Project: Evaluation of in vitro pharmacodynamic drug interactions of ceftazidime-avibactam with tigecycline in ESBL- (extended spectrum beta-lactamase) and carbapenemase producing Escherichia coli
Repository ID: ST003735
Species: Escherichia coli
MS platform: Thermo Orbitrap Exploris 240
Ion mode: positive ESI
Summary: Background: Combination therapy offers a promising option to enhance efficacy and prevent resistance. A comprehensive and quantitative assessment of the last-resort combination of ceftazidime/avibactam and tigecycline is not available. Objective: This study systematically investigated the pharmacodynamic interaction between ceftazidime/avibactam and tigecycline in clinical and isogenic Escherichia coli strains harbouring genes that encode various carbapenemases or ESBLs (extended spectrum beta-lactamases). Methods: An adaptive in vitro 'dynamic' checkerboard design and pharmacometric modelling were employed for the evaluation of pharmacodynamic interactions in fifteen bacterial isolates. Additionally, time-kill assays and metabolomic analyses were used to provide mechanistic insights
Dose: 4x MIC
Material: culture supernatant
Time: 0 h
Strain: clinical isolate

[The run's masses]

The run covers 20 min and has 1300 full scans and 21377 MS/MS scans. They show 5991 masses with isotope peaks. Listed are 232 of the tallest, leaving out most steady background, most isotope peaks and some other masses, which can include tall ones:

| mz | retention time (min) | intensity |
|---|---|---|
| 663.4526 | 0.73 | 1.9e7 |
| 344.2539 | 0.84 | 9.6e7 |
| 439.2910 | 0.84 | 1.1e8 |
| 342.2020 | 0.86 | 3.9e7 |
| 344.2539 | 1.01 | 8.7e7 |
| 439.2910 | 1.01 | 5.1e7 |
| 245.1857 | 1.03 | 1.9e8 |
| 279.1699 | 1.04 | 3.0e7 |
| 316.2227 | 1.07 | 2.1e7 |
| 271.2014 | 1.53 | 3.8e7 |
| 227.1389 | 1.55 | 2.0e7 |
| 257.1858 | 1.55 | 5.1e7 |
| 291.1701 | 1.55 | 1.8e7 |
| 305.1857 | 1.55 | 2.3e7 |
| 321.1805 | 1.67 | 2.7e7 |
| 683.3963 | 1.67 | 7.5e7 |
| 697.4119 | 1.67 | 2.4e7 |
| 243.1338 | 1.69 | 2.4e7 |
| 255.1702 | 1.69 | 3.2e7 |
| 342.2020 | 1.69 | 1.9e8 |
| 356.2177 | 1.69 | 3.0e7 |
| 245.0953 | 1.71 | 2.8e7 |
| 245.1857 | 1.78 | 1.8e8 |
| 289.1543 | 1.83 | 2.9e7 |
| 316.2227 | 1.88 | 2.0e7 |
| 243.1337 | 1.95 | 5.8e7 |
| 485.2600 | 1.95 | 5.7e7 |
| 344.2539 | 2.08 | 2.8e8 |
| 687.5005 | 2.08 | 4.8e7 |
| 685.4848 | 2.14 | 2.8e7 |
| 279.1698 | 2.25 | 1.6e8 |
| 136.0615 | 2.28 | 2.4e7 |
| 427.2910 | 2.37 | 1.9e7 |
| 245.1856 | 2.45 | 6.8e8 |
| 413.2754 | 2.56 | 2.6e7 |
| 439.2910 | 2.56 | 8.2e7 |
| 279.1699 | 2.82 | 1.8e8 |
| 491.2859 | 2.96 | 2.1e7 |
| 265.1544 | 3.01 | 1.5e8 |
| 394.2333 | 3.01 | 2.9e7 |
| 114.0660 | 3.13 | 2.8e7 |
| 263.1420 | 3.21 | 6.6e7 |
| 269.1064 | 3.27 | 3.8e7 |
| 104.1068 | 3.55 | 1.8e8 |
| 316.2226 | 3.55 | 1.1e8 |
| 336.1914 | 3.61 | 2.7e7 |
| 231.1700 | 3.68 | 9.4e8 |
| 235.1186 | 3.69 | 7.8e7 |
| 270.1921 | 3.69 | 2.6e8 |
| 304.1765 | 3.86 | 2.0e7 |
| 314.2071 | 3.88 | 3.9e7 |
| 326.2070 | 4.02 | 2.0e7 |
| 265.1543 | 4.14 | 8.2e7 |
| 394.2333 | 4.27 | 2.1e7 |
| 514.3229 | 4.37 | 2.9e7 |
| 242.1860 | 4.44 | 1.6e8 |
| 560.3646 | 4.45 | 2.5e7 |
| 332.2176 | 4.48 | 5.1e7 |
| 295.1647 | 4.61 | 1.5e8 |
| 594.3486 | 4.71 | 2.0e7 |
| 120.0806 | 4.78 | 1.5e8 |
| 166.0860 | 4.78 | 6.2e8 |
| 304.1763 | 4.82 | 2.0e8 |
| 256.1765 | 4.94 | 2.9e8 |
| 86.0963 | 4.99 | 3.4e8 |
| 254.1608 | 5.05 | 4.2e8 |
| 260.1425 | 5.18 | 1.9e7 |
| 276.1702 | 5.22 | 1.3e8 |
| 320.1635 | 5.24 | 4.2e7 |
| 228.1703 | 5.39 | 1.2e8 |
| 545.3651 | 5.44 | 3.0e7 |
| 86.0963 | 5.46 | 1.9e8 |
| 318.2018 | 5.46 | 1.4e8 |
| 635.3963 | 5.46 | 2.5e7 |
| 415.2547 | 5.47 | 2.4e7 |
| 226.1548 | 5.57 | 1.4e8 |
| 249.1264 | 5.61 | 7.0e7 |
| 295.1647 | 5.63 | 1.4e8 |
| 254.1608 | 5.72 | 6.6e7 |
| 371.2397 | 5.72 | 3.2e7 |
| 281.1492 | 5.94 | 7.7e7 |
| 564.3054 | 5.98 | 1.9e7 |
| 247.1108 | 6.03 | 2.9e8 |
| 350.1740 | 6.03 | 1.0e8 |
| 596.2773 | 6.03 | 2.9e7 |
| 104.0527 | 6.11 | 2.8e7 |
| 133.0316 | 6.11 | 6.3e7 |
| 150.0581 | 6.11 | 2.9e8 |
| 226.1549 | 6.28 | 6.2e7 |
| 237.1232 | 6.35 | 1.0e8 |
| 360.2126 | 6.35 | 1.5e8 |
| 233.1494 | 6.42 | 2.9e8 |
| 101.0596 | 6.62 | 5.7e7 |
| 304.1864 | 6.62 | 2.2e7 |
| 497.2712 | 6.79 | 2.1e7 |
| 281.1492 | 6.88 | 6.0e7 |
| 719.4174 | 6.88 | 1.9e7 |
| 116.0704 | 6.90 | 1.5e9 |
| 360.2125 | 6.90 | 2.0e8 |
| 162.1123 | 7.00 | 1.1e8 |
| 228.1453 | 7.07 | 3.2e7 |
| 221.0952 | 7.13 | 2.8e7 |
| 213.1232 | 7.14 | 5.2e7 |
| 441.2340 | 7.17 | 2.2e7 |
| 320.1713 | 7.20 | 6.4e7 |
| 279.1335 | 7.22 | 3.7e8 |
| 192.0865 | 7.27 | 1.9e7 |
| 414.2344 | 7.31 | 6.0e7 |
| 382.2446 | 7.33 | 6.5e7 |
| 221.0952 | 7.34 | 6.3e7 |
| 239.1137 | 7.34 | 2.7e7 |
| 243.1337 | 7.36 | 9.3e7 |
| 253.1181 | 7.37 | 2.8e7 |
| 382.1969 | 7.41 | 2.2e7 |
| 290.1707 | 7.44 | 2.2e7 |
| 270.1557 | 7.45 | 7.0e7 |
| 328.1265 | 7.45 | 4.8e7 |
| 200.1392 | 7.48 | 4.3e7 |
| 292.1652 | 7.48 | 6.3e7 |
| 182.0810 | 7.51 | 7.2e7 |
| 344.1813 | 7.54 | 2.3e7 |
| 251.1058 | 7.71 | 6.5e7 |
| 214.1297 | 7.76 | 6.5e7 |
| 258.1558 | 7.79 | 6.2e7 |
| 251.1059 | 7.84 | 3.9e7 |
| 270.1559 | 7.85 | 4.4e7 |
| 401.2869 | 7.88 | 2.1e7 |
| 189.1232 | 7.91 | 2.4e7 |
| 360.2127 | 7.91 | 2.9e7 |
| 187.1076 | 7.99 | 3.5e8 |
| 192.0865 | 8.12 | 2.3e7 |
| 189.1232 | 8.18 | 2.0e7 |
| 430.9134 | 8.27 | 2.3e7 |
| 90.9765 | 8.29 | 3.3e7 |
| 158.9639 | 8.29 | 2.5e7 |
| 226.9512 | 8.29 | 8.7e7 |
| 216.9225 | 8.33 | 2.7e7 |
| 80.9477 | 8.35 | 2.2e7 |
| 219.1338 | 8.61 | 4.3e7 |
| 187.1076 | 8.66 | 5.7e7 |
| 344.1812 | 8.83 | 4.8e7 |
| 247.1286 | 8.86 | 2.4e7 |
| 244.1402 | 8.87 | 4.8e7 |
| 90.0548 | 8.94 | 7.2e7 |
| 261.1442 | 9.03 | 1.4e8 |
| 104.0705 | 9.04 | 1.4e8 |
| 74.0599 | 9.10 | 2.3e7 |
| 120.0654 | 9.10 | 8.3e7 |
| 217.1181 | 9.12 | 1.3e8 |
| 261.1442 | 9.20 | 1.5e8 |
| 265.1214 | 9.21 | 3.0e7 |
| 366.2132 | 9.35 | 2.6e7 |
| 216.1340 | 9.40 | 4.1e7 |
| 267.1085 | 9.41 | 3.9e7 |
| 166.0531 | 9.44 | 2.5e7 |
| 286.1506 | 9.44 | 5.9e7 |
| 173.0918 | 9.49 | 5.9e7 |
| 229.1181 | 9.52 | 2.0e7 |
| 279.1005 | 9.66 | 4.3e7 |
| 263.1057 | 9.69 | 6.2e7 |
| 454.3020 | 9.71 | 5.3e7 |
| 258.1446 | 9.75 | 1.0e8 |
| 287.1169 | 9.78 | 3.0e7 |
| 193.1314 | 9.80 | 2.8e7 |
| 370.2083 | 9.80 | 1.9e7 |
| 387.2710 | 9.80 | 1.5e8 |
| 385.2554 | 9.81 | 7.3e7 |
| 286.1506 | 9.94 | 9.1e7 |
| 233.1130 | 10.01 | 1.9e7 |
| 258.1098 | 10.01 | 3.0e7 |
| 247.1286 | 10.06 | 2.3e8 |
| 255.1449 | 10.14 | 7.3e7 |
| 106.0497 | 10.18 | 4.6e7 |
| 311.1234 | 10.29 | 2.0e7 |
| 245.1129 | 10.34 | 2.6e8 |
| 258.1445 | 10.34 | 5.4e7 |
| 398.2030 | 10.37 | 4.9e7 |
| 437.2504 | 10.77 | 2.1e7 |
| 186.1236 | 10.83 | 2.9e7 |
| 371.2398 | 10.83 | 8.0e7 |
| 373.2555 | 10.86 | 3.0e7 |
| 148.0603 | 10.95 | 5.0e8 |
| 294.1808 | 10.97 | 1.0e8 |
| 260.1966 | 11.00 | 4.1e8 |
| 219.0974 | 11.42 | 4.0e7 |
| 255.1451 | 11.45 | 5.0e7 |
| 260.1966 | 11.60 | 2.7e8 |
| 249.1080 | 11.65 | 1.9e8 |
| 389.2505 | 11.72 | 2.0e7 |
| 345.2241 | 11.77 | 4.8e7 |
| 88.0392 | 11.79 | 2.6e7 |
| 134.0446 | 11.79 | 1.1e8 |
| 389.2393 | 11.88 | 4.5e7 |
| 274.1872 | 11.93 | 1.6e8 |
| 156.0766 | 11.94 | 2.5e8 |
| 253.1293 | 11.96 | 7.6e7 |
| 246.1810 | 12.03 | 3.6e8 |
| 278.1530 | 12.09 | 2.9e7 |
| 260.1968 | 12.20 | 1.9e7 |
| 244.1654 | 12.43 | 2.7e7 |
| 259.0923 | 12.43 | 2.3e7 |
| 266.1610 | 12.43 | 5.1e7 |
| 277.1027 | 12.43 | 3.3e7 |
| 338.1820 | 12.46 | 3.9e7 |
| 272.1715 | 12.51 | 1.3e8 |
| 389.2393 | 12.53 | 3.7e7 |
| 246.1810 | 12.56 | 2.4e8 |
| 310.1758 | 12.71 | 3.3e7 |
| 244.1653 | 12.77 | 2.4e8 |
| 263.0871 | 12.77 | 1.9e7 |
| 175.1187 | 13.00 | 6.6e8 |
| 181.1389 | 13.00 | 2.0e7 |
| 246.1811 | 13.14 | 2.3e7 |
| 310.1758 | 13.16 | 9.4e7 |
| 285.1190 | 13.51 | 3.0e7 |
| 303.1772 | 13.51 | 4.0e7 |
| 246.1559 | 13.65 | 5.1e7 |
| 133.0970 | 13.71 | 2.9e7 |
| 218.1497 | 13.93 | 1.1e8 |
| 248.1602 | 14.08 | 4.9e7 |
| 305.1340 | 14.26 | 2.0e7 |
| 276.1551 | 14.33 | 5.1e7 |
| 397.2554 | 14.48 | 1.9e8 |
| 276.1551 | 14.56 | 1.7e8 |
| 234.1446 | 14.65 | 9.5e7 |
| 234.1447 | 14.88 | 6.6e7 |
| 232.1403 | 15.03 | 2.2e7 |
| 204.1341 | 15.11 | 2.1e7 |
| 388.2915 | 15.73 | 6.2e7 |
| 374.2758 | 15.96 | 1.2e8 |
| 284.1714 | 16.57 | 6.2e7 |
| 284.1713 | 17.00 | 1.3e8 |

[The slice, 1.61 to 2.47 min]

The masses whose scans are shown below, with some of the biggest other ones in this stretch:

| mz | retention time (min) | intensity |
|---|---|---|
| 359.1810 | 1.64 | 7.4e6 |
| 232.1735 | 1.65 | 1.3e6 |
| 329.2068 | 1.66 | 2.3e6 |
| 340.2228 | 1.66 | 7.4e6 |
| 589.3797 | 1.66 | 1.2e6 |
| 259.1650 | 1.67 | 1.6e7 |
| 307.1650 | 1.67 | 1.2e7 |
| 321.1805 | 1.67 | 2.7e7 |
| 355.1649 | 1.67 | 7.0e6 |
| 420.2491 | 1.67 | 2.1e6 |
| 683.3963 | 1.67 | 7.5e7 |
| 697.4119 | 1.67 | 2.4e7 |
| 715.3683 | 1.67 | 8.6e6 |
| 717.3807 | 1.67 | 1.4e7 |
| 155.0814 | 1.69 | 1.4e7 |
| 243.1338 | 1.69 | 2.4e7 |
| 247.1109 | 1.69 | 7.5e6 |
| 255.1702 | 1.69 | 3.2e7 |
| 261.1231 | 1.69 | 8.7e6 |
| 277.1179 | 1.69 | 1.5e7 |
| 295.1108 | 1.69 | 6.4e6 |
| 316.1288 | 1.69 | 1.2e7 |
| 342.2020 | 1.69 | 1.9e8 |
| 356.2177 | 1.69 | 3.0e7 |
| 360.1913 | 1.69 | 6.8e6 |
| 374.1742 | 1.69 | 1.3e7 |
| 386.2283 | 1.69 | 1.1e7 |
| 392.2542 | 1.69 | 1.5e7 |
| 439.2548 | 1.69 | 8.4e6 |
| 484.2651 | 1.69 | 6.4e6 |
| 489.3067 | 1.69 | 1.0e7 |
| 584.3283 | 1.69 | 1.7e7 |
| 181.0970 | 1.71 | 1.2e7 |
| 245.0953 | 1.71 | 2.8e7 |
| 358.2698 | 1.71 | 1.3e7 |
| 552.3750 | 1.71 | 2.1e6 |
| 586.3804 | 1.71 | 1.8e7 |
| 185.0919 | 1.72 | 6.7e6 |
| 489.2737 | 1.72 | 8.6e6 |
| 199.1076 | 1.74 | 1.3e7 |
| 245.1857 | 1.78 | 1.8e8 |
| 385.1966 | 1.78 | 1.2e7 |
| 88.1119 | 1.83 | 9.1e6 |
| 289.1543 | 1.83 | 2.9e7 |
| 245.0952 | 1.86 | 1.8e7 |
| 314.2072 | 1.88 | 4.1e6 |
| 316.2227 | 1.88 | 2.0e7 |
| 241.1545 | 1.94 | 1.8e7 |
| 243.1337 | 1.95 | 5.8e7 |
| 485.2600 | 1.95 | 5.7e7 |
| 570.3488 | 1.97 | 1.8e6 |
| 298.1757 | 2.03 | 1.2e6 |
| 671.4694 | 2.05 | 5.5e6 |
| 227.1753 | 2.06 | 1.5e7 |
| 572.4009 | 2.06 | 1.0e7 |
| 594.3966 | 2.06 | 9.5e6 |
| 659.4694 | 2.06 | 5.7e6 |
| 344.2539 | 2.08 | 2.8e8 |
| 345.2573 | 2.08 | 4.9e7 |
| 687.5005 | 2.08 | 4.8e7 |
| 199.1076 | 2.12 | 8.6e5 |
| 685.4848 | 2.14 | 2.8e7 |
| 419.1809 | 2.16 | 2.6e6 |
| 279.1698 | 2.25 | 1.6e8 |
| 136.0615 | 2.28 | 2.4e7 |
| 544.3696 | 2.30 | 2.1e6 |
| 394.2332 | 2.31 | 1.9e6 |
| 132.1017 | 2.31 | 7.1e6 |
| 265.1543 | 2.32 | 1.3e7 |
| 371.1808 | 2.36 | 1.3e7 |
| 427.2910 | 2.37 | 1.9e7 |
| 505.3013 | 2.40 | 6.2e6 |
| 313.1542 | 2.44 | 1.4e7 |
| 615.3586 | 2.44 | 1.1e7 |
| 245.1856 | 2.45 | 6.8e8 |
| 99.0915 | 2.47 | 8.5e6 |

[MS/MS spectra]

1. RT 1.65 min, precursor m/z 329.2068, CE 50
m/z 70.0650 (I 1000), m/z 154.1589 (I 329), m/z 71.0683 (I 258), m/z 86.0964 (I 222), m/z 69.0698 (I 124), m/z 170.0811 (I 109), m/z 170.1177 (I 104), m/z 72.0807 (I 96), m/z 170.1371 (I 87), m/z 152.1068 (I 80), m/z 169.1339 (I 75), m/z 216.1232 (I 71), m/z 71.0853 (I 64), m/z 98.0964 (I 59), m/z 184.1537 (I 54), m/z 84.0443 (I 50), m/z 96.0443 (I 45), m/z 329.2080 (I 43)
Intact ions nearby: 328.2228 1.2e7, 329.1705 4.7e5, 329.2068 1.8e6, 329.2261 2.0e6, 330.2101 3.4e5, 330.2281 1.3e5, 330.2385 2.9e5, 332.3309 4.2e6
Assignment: Candidate ion formulas, none certain: C16H29N2O5+ 0.65. The first would be C16H28N2O5 as [M+H]+. Assuming C16H29N2O5+: fragment formulas: 216.1232 C10H18NO4+, 170.1177 C9H16NO2+, 170.0811 C8H12NO3+, 169.1339 C9H17N2O+, 154.1589 C10H20N+, 152.1068 C9H14NO+, 98.0964 C6H12N+, 96.0443 C5H6NO+, 86.0964 C5H12N+, 84.0443 C4H6NO+, 72.0807 C4H10N+, 71.0853 C5H11+, 70.0650 C4H8N+, 69.0698 C5H9+. The spectrum may be mixed.

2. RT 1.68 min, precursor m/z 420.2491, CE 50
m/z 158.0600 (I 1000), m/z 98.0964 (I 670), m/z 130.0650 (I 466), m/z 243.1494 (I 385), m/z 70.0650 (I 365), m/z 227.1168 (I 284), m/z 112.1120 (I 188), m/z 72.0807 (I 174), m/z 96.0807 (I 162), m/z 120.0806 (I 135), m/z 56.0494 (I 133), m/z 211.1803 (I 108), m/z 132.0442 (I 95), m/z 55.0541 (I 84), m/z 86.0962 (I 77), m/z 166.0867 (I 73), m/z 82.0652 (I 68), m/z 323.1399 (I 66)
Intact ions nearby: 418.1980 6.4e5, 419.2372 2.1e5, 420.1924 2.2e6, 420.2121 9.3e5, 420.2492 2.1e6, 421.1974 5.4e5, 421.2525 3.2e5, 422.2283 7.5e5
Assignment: Candidate ion formulas, none certain: C22H34N3O5+ 0.56. The first would be C22H33N3O5 as [M+H]+. Assuming C22H34N3O5+: fragments: 243.1494 C15H19N2O+, 227.1168 C14H15N2O+, 211.1803 C12H23N2O+, 166.0867 C9H12NO2+, 158.0600 C10H8NO+, 132.0442 C8H6NO+, 130.0650 C9H8N+, 120.0806 C8H10N+, 112.1120 C7H14N+, 98.0964 C6H12N+, 96.0807 C6H10N+, 86.0962 C5H12N+, 82.0652 C5H8N+, 72.0807 C4H10N+, 70.0650 C4H8N+, 56.0494 C3H6N+, 55.0541 C4H7+. The spectrum may be mixed.

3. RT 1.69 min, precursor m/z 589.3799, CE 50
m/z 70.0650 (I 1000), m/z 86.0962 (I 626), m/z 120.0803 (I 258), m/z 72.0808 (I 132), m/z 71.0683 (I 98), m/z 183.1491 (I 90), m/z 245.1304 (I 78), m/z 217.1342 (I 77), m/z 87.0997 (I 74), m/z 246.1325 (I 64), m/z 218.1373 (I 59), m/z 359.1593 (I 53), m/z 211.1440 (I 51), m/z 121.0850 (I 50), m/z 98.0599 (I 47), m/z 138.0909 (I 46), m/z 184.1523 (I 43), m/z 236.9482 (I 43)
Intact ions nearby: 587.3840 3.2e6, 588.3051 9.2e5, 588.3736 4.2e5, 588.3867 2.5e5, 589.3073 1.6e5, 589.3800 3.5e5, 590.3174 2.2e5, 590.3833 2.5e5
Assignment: Fragments with one fitting formula: 120.0803 C8H10N+, 86.0962 C5H12N+, 72.0808 C4H10N+, 70.0650 C4H8N+. Commonly read as 120.0803 (phenylalanine immonium), 86.0962 (leucine or isoleucine immonium), 70.0650 (proline immonium), though other structures fit.

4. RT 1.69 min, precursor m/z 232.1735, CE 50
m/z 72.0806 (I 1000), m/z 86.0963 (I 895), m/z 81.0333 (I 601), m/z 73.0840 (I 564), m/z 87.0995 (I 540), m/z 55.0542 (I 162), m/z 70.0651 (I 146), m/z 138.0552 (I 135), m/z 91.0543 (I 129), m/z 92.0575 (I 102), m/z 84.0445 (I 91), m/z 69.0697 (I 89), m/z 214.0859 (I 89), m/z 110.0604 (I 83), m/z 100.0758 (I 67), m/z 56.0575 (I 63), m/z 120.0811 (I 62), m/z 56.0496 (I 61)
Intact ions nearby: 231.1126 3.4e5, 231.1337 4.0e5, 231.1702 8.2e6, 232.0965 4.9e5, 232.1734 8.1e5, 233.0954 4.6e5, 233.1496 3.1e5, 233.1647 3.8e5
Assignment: Tentatively ValylIsoleucine, CCC(C)C(NC(=O)C(N)C(C)C)C(=O)O or a related isomer (C11H22N2O3, [M+H]+). Class: Carboxylic acids and derivatives. What was isolated is the M+1 isotope of that ion.

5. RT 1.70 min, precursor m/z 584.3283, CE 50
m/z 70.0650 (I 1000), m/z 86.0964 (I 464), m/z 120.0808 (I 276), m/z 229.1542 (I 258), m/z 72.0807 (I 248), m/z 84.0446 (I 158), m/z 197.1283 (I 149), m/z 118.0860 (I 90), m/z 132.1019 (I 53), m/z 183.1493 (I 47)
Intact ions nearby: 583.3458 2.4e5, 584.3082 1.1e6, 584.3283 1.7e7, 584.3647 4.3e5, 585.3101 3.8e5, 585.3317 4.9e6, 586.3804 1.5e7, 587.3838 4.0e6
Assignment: C27H46N5O9+ fits the precursor's mass; [M+H]+ of C27H45N5O9. Structure not assigned.
Fragment ions:
- 70.0650 C4H8N+
- 72.0807 C4H10N+
- 84.0446 C4H6NO+
- 86.0964 C5H12N+
- 118.0860 C5H12NO2+
- 120.0808 C8H10N+
- 132.1019 C6H14NO2+
- 183.1493 C10H19N2O+
- 197.1283 C10H17N2O2+
- 229.1542 C11H21N2O3+

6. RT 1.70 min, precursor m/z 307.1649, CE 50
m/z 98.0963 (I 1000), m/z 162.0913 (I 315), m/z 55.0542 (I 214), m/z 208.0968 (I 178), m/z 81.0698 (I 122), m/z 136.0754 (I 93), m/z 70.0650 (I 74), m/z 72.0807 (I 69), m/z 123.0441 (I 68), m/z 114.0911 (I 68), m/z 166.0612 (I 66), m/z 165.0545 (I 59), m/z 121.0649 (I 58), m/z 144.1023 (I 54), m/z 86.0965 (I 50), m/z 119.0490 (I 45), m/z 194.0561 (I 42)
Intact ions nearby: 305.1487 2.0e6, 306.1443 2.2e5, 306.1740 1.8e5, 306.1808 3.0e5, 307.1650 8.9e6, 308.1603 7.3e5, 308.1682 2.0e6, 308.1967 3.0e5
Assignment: Likely formula C16H22N2O4 ([M+H]+, ion C16H23N2O4+). Class: Carboxylic acids and derivatives.
Fragment ions:
- 55.0542 C4H7+
- 70.0650 C4H8N+
- 72.0807 C4H10N+
- 81.0698 C6H9+
- 86.0965 C5H12N+
- 98.0963 C6H12N+
- 114.0911 C6H12NO+
- 119.0490 C8H7O+
- 121.0649 C8H9O+
- 123.0441 C7H7O2+
- 136.0754 C8H10NO+
- 144.1023 C7H14NO2+
- 162.0913 C10H12NO+
- 165.0545 C9H9O3+
- 208.0968 C11H14NO3+

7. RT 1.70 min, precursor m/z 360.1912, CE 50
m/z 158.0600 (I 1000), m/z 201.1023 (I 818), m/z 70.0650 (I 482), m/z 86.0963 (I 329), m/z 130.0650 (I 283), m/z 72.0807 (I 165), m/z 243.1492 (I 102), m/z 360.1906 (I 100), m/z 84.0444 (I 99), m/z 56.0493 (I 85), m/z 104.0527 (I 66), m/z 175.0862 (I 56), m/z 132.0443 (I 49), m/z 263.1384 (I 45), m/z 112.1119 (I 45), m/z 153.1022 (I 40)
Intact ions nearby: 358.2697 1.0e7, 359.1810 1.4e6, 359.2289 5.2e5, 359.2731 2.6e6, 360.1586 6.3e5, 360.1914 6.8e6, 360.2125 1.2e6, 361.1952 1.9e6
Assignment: Likely formula C19H25N3O4 ([M+H]+, ion C19H26N3O4+).
Fragment ions:
- 56.0493 C3H6N+
- 70.0650 C4H8N+
- 72.0807 C4H10N+
- 84.0444 C4H6NO+
- 86.0963 C5H12N+
- 112.1119 C7H14N+
- 130.0650 C9H8N+
- 132.0443 C8H6NO+
- 153.1022 C8H13N2O+
- 158.0600 C10H8NO+
- 175.0862 C10H11N2O+
- 201.1023 C12H13N2O+
- 243.1492 C15H19N2O+
- 263.1384 C14H19N2O3+
- 360.1906 C19H26N3O4+ (precursor)

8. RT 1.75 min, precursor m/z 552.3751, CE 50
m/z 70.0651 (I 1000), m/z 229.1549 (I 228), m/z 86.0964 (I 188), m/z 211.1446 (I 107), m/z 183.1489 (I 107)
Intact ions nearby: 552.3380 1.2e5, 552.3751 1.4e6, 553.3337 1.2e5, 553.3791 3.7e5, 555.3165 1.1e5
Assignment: Ion formula C28H50N5O6+; adduct and structure open. Class: Carboxylic acids and derivatives.
Fragment ions:
- 70.0651 C4H8N+
- 86.0964 C5H12N+
- 183.1489 C10H19N2O+
- 211.1446 C11H19N2O2+
- 229.1549 C11H21N2O3+

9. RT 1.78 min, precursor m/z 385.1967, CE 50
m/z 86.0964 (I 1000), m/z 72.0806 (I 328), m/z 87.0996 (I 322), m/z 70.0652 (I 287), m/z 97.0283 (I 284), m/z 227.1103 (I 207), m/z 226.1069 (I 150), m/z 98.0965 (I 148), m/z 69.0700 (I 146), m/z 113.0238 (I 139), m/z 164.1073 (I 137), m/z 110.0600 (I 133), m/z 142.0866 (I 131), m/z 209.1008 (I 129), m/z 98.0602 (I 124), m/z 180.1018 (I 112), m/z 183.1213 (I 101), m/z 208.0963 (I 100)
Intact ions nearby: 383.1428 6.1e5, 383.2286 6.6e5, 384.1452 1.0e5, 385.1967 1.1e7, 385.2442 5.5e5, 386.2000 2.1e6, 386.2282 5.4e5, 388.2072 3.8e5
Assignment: Fragments with one fitting formula: 164.1073 C10H14NO+, 142.0866 C7H12NO2+, 110.0600 C6H8NO+, 98.0965 C6H12N+, 98.0602 C5H8NO+, 97.0283 C5H5O2+, 86.0964 C5H12N+, 72.0806 C4H10N+, 70.0652 C4H8N+, 69.0700 C5H9+. Commonly read as 86.0964 (leucine or isoleucine immonium), 70.0652 (proline immonium), though other structures fit.

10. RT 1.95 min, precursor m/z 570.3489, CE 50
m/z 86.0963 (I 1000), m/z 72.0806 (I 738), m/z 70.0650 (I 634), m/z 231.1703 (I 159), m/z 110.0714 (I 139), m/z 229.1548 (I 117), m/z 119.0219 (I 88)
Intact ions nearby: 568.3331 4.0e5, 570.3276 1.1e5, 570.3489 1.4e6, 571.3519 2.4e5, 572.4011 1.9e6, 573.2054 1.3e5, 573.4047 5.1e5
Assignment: Ion formula probably C27H48N5O8+.
Fragment ions:
- 70.0650 C4H8N+
- 72.0806 C4H10N+
- 86.0963 C5H12N+
- 110.0714 C5H8N3+
- 229.1548 C11H21N2O3+
- 231.1703 C11H23N2O3+

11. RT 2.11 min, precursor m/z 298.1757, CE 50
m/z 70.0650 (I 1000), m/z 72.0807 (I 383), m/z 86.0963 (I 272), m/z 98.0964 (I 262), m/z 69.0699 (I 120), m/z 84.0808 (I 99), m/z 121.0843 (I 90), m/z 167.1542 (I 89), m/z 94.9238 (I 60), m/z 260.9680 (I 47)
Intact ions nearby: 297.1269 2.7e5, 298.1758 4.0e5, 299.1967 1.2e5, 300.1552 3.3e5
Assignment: Ion formula probably C14H24N3O4+.
Fragment ions:
- 69.0699 C5H9+
- 70.0650 C4H8N+
- 72.0807 C4H10N+
- 84.0808 C5H10N+
- 86.0963 C5H12N+
- 98.0964 C6H12N+
- 167.1542 C10H19N2+

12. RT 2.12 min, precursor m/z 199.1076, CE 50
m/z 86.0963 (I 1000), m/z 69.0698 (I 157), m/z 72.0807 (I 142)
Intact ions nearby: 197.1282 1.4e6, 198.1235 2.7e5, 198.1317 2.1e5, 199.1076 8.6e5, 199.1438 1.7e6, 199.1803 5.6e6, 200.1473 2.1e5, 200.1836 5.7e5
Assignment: Likely formula C9H14N2O3 ([M+H]+, ion C9H15N2O3+). The spectrum may be mixed.
Fragment ions:
- 69.0698 C5H9+
- 72.0807 C4H10N+
- 86.0963 C5H12N+

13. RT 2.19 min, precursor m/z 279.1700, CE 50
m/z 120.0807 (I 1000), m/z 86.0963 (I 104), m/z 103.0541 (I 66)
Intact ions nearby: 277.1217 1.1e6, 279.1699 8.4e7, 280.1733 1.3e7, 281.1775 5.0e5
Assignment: Tentatively H-Phe-Leu-OH, CC(C)CC(NC(=O)C(N)Cc1ccccc1)C(=O)O or a related isomer (C15H22N2O3, [M+H]+). Class: Carboxylic acids and derivatives.
Fragment ions:
- 86.0963 C5H12N+
- 103.0541 C8H7+
- 120.0807 C8H10N+

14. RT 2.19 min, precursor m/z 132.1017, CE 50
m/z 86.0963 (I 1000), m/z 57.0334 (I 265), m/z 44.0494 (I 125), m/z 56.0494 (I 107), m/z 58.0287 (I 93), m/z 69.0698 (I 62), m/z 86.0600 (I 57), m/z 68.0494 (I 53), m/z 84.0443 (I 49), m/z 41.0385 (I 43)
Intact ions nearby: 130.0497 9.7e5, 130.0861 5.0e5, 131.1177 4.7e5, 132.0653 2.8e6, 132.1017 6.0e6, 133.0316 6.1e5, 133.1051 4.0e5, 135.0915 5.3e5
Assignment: [M+H]+ of C6H13NO2; probably Leucine, CC(C)CC(N)C(=O)O or a near isomer. Class: Carboxylic acids and derivatives.
Fragment ions:
- 41.0385 C3H5+
- 44.0494 C2H6N+
- 56.0494 C3H6N+
- 57.0334 C3H5O+
- 58.0287 C2H4NO+
- 68.0494 C4H6N+
- 69.0698 C5H9+
- 84.0443 C4H6NO+
- 86.0600 C4H8NO+
- 86.0963 C5H12N+

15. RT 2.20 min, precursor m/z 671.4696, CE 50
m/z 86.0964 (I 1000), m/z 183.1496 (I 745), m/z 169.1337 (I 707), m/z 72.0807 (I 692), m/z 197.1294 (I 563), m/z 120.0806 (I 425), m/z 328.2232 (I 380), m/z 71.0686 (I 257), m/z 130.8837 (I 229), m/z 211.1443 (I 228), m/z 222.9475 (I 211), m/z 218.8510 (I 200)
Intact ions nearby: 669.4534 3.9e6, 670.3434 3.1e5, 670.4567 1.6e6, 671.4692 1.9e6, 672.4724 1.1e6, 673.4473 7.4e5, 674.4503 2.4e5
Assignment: Fragments with one fitting formula: 169.1337 C9H17N2O+, 120.0806 C8H10N+, 86.0964 C5H12N+, 72.0807 C4H10N+. Commonly read as 120.0806 (phenylalanine immonium), 86.0964 (leucine or isoleucine immonium), though other structures fit.

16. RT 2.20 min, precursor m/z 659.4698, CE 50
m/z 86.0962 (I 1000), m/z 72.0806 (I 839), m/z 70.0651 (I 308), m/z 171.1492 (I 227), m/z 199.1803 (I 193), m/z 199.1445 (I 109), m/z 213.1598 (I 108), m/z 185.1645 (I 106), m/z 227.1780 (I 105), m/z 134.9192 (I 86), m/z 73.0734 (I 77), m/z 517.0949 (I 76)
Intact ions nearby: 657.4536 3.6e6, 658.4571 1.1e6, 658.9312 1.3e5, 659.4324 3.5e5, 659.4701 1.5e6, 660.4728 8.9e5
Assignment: Ion formula probably C32H63N6O8+.
Candidates for C16H31N3O4 [2M+H]+, with the chance of each:
- Val-Leu-Val, CC(C)CC(NC(=O)C(N)C(C)C)C(=O)NC(C(=O)O)C(C)C, p=18%
- Val-Val-Ile, CCC(C)C(NC(=O)C(NC(=O)C(N)C(C)C)C(C)C)C(=O)O, p=8%
- Val-Ile-Val, CCC(C)C(NC(=O)C(N)C(C)C)C(=O)NC(C(=O)O)C(C)C, p=5%
- Val-Val-Leu, CC(C)CC(NC(=O)C(NC(=O)C(N)C(C)C)C(C)C)C(=O)O, p=4%
- not listed, p=65%
Fragment ions:
- 70.0651 C4H8N+
- 72.0806 C4H10N+
- 86.0962 C5H12N+
- 171.1492 C9H19N2O+
- 185.1645 C10H21N2O+
- 199.1445 C10H19N2O2+
- 199.1803 C11H23N2O+
- 213.1598 C11H21N2O2+

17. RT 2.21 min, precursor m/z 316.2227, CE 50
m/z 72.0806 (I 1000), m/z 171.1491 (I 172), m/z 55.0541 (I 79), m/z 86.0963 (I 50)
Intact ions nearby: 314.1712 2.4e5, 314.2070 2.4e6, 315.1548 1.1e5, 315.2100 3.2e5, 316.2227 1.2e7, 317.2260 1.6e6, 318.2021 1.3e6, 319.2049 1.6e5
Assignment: [M+H]+ of C15H29N3O4; probably CC(C)C(N)C(=O)NC(C(=O)NC(C(=O)O)C(C)C)C(C)C or a near isomer. Class: Polypeptides.
Fragment ions:
- 55.0541 C4H7+
- 72.0806 C4H10N+
- 86.0963 C5H12N+
- 171.1491 C9H19N2O+

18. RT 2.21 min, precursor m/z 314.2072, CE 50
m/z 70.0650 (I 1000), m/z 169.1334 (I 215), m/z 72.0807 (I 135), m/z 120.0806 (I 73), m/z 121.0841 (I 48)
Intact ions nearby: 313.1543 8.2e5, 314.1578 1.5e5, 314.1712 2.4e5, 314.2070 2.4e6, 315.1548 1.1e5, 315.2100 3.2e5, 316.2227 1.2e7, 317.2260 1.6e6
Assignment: Tentatively Pro-Val-Val, CC(C)C(NC(=O)C(NC(=O)C1CCCN1)C(C)C)C(=O)O or a related isomer (C15H27N3O4, [M+H]+).
Fragment ions:
- 70.0650 C4H8N+
- 72.0807 C4H10N+
- 120.0806 C8H10N+
- 169.1334 C9H17N2O+

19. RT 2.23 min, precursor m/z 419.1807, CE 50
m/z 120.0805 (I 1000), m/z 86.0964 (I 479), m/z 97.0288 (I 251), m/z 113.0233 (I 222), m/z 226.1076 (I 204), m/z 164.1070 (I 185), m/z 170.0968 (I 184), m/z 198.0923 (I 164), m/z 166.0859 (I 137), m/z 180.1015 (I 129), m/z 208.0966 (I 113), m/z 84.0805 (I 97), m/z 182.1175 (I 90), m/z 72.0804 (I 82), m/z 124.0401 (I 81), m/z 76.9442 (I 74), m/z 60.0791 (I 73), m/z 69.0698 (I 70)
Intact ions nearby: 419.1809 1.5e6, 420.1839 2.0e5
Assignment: Ion formula probably C21H27N2O7+.
Fragment ions:
- 69.0698 C5H9+
- 72.0804 C4H10N+
- 84.0805 C5H10N+
- 86.0964 C5H12N+
- 97.0288 C5H5O2+
- 113.0233 C5H5O3+
- 120.0805 C8H10N+
- 124.0401 C6H6NO2+
- 164.1070 C10H14NO+
- 166.0859 C9H12NO2+
- 170.0968 C12H12N+
- 180.1015 C10H14NO2+
- 182.1175 C10H16NO2+
- 208.0966 C11H14NO3+
- 226.1076 C11H16NO4+

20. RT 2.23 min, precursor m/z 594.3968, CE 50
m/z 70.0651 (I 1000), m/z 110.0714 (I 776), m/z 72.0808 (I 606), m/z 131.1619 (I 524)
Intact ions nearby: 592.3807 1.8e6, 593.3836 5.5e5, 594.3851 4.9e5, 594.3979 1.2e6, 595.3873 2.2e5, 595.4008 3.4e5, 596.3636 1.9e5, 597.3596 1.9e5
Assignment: Ion formula probably C29H52N7O6+. A better scan would help confirm this.
Fragment ions:
- 70.0651 C4H8N+
- 72.0808 C4H10N+
- 110.0714 C5H8N3+

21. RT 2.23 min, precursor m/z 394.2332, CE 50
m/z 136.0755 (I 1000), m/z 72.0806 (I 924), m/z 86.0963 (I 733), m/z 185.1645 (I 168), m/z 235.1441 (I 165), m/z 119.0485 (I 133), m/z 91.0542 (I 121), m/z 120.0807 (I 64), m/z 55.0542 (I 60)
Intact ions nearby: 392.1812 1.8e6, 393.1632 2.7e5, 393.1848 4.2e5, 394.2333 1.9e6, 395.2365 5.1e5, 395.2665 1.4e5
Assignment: Tentatively Tyr-Val-Leu, CC(C)CC(NC(=O)C(NC(=O)C(N)Cc1ccc(O)cc1)C(C)C)C(=O)O or a related isomer (C20H31N3O5, [M+H]+).
Candidates for C20H31N3O5 [M+H]+, with the chance of each:
- Tyr-Val-Leu, CC(C)CC(NC(=O)C(NC(=O)C(N)Cc1ccc(O)cc1)C(C)C)C(=O)O, p=25%
- Tyr-Val-Ile, CCC(C)C(NC(=O)C(NC(=O)C(N)Cc1ccc(O)cc1)C(C)C)C(=O)O, p=7%
- not listed, p=68%
Fragment ions:
- 55.0542 C4H7+
- 72.0806 C4H10N+
- 86.0963 C5H12N+
- 91.0542 C7H7+
- 119.0485 C8H7O+
- 120.0807 C8H10N+
- 136.0755 C8H10NO+
- 185.1645 C10H21N2O+
- 235.1441 C13H19N2O2+

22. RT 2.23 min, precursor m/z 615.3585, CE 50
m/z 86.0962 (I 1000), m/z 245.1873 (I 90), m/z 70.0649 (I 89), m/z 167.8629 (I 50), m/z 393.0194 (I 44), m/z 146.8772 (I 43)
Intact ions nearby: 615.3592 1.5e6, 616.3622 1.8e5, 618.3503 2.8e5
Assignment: Fragments with one fitting formula: 86.0962 C5H12N+, 70.0649 C4H8N+. Commonly read as 86.0962 (leucine or isoleucine immonium), though other structures fit.

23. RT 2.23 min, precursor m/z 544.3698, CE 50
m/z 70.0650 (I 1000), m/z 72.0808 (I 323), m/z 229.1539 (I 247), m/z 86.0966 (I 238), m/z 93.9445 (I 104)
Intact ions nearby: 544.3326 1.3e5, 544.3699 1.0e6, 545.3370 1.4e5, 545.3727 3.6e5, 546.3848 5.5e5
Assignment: Fragments with one fitting formula: 86.0966 C5H12N+, 72.0808 C4H10N+, 70.0650 C4H8N+. Commonly read as 86.0966 (leucine or isoleucine immonium), 70.0650 (proline immonium), though other structures fit.

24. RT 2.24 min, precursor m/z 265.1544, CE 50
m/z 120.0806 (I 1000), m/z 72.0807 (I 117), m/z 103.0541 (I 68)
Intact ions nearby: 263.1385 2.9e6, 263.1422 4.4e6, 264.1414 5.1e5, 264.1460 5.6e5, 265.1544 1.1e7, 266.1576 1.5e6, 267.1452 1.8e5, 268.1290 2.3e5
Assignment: [M+H]+ of C14H20N2O3; probably Phenylalanylvaline, CC(C)C(NC(=O)C(N)Cc1ccccc1)C(=O)O or a near isomer. Class: Carboxylic acids and derivatives.
Fragment ions:
- 72.0807 C4H10N+
- 103.0541 C8H7+
- 120.0806 C8H10N+

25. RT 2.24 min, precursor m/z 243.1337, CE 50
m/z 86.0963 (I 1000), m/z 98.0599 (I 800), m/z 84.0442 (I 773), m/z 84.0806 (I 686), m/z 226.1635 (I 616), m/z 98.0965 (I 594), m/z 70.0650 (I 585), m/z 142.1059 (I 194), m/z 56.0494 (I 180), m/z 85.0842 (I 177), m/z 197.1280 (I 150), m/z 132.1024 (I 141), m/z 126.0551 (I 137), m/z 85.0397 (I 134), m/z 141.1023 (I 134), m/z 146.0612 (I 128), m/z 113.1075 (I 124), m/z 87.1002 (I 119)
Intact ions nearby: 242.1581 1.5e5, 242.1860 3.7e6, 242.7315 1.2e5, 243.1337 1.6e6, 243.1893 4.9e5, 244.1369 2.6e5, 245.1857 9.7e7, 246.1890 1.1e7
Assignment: Likely formula C11H18N2O4 ([M+H]+, ion C11H19N2O4+). Class: Carboxylic acids and derivatives.
Fragment ions:
- 56.0494 C3H6N+
- 70.0650 C4H8N+
- 84.0442 C4H6NO+
- 84.0806 C5H10N+
- 85.0397 C3H5N2O+
- 86.0963 C5H12N+
- 98.0599 C5H8NO+
- 98.0965 C6H12N+
- 113.1075 C6H13N2+
- 126.0551 C6H8NO2+
- 132.1024 C6H14NO2+
- 141.1023 C7H13N2O+
- 197.1280 C10H17N2O2+

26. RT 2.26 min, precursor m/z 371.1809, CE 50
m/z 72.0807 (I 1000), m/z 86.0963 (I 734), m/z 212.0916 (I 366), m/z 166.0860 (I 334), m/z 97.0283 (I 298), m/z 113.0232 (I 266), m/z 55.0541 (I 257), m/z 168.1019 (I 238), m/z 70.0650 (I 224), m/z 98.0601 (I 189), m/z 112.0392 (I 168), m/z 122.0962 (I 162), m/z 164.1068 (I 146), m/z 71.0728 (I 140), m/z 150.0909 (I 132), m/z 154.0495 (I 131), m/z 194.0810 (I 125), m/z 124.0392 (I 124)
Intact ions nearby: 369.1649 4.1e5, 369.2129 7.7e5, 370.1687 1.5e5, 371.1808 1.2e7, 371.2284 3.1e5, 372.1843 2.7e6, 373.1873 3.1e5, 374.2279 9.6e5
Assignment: Likely formula C17H26N2O7 ([M+H]+, ion C17H27N2O7+).
Fragment ions:
- 55.0541 C4H7+
- 70.0650 C4H8N+
- 72.0807 C4H10N+
- 86.0963 C5H12N+
- 97.0283 C5H5O2+
- 98.0601 C5H8NO+
- 112.0392 C5H6NO2+
- 113.0232 C5H5O3+
- 122.0962 C8H12N+
- 124.0392 C6H6NO2+
- 150.0909 C9H12NO+
- 154.0495 C7H8NO3+
- 164.1068 C10H14NO+
- 166.0860 C9H12NO2+
- 168.1019 C9H14NO2+
- 194.0810 C10H12NO3+
- 212.0916 C10H14NO4+

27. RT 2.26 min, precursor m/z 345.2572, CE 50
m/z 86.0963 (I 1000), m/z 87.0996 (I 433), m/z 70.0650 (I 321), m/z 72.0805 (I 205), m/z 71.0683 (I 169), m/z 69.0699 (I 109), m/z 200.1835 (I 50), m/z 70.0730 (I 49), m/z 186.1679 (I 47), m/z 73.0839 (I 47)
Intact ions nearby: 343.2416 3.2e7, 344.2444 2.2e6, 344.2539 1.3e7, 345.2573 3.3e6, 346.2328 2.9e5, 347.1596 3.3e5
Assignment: Tentatively Leu-Ile-Val, CCC(C)C(NC(=O)C(N)CC(C)C)C(=O)NC(C(=O)O)C(C)C or a related isomer (C17H33N3O4, [M+H]+). What was isolated is the M+1 isotope of that ion.

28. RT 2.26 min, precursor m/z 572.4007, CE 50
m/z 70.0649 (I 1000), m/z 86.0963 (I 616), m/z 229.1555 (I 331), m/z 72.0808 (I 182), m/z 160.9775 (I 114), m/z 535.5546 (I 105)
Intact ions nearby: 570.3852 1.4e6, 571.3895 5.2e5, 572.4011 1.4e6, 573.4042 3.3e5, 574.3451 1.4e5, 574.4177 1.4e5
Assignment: Ion formula probably C28H54N5O7+. A better scan would help confirm this.
Fragment ions:
- 70.0649 C4H8N+
- 72.0808 C4H10N+
- 86.0963 C5H12N+
- 229.1555 C11H21N2O3+

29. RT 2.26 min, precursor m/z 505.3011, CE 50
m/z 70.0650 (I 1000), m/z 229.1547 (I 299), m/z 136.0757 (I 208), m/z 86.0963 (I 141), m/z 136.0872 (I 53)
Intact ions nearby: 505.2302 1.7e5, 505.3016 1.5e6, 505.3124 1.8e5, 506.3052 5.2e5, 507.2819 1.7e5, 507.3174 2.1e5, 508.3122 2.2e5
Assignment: Tentatively CCC(C)C(NC(=O)C1CCCN1C(=O)C(NC(=O)C(N)Cc1ccc(O)cc1)C(C)CC)C(=O)O or a related isomer (C26H40N4O6, [M+H]+).
Fragment ions:
- 70.0650 C4H8N+
- 86.0963 C5H12N+
- 136.0757 C8H10NO+
- 136.0872 C7H10N3+
- 229.1547 C11H21N2O3+

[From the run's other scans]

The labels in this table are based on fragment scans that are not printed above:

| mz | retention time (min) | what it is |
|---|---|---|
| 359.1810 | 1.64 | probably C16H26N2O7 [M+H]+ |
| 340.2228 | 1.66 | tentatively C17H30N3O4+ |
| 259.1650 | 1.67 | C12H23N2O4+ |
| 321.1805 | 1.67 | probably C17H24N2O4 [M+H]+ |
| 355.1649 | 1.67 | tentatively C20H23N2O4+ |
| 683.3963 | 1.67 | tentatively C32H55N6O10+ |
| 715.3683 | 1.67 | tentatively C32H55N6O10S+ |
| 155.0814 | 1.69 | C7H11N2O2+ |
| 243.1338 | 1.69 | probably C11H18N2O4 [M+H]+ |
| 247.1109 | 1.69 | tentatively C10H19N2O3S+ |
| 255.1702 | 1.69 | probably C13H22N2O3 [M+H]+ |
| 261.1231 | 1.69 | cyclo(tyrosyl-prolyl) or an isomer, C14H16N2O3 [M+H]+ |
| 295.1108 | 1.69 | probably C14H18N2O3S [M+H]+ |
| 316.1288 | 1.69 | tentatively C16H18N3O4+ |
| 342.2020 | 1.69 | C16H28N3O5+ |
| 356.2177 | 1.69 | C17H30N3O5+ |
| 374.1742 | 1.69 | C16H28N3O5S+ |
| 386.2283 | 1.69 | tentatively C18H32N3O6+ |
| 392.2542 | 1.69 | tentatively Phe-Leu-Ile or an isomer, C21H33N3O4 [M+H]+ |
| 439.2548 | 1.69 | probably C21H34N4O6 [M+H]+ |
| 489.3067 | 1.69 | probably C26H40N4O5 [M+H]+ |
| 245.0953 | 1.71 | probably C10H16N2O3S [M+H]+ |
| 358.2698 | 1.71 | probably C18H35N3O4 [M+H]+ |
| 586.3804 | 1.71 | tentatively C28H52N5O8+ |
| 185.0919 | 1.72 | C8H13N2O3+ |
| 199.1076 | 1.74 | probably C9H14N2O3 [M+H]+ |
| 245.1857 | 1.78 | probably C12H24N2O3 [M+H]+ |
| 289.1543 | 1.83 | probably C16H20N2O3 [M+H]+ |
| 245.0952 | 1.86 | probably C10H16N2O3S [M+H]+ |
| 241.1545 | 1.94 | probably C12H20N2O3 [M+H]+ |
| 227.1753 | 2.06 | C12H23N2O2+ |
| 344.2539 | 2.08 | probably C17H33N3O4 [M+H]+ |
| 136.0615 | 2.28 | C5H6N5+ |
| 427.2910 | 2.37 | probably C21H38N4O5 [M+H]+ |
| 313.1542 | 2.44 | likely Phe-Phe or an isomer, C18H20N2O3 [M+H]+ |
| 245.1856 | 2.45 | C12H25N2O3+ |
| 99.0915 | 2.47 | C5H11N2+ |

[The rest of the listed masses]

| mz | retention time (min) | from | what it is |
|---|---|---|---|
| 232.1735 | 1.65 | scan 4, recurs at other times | perhaps an isotope peak of C11H23N2O3+ (perhaps background, or a peak's tail) |
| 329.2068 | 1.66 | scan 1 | unknown |
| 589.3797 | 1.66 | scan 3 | unknown |
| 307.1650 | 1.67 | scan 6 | probably C16H22N2O4 [M+H]+ |
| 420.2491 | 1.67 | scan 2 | unknown |
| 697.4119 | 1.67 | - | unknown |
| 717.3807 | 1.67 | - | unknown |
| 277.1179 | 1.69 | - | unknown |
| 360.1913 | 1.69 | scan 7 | probably C19H25N3O4 [M+H]+ |
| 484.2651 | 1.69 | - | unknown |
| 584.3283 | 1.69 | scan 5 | probably C27H45N5O9 [M+H]+ |
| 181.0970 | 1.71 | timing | probably [M+H-H2O]+ of the molecule that gives 199.1076 (C9H14N2O3) |
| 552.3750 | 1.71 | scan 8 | C28H50N5O6+ |
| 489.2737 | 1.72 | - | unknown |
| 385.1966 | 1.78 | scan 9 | unknown |
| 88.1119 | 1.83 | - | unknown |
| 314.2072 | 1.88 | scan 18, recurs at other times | tentatively Pro-Val-Val or an isomer, C15H27N3O4 [M+H]+ (perhaps background, or a peak's tail) |
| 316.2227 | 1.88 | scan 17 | likely CC(C)C(N)C(=O)NC(C(=O)NC(C(=O)O)C(C)C)C(C)C or an isomer, C15H29N3O4 [M+H]+ |
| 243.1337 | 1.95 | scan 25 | probably C11H18N2O4 [M+H]+ |
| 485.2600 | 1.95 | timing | probably [2M+H]+ of the molecule that gives 243.1337 (C11H18N2O4) |
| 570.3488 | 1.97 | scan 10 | tentatively C27H48N5O8+ |
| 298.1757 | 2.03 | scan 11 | tentatively C14H24N3O4+ |
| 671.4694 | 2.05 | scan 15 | unknown |
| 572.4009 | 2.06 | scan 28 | tentatively C28H54N5O7+ |
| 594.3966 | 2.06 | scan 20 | tentatively C29H52N7O6+ |
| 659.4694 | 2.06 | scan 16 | tentatively C32H63N6O8+ |
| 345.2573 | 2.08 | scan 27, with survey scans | probably an isotope peak of 344.2539 |
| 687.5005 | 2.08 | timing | probably [2M+H]+ of the molecule that gives 344.2539 (C17H33N3O4) |
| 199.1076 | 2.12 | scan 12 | probably C9H14N2O3 [M+H]+ (the spectrum may be mixed) |
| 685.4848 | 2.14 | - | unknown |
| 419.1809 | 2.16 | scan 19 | tentatively C21H27N2O7+ |
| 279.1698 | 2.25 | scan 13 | tentatively H-Phe-Leu-OH or an isomer, C15H22N2O3 [M+H]+ |
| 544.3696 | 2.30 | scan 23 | unknown |
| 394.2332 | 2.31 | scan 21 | tentatively Tyr-Val-Leu or an isomer, C20H31N3O5 [M+H]+ |
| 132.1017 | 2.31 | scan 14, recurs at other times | likely Leucine or an isomer, C6H13NO2 [M+H]+ (perhaps background, or a peak's tail) |
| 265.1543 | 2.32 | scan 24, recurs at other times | likely Phenylalanylvaline or an isomer, C14H20N2O3 [M+H]+ (perhaps background, or a peak's tail) |
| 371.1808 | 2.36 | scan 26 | probably C17H26N2O7 [M+H]+ |
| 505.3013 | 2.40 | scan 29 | tentatively CCC(C)C(NC(=O)C1CCCN1C(=O)C(NC(=O)C(N)Cc1ccc(O)cc1)C(C)CC)C(=O)O or an isomer, C26H40N4O6 [M+H]+ |
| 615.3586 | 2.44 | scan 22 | unknown |

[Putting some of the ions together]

- At 1.74 min, 2 masses probably come from one molecule, C9H14N2O3: 199.1076 [M+H]+ and 181.0970 [M+H-H2O]+.
- At 1.95 min, 2 masses probably come from one molecule, C11H18N2O4: 243.1337 [M+H]+ and 485.2600 [2M+H]+.
- At 2.08 min, 2 masses probably come from one molecule, C17H33N3O4: 344.2539 [M+H]+ and 687.5005 [2M+H]+.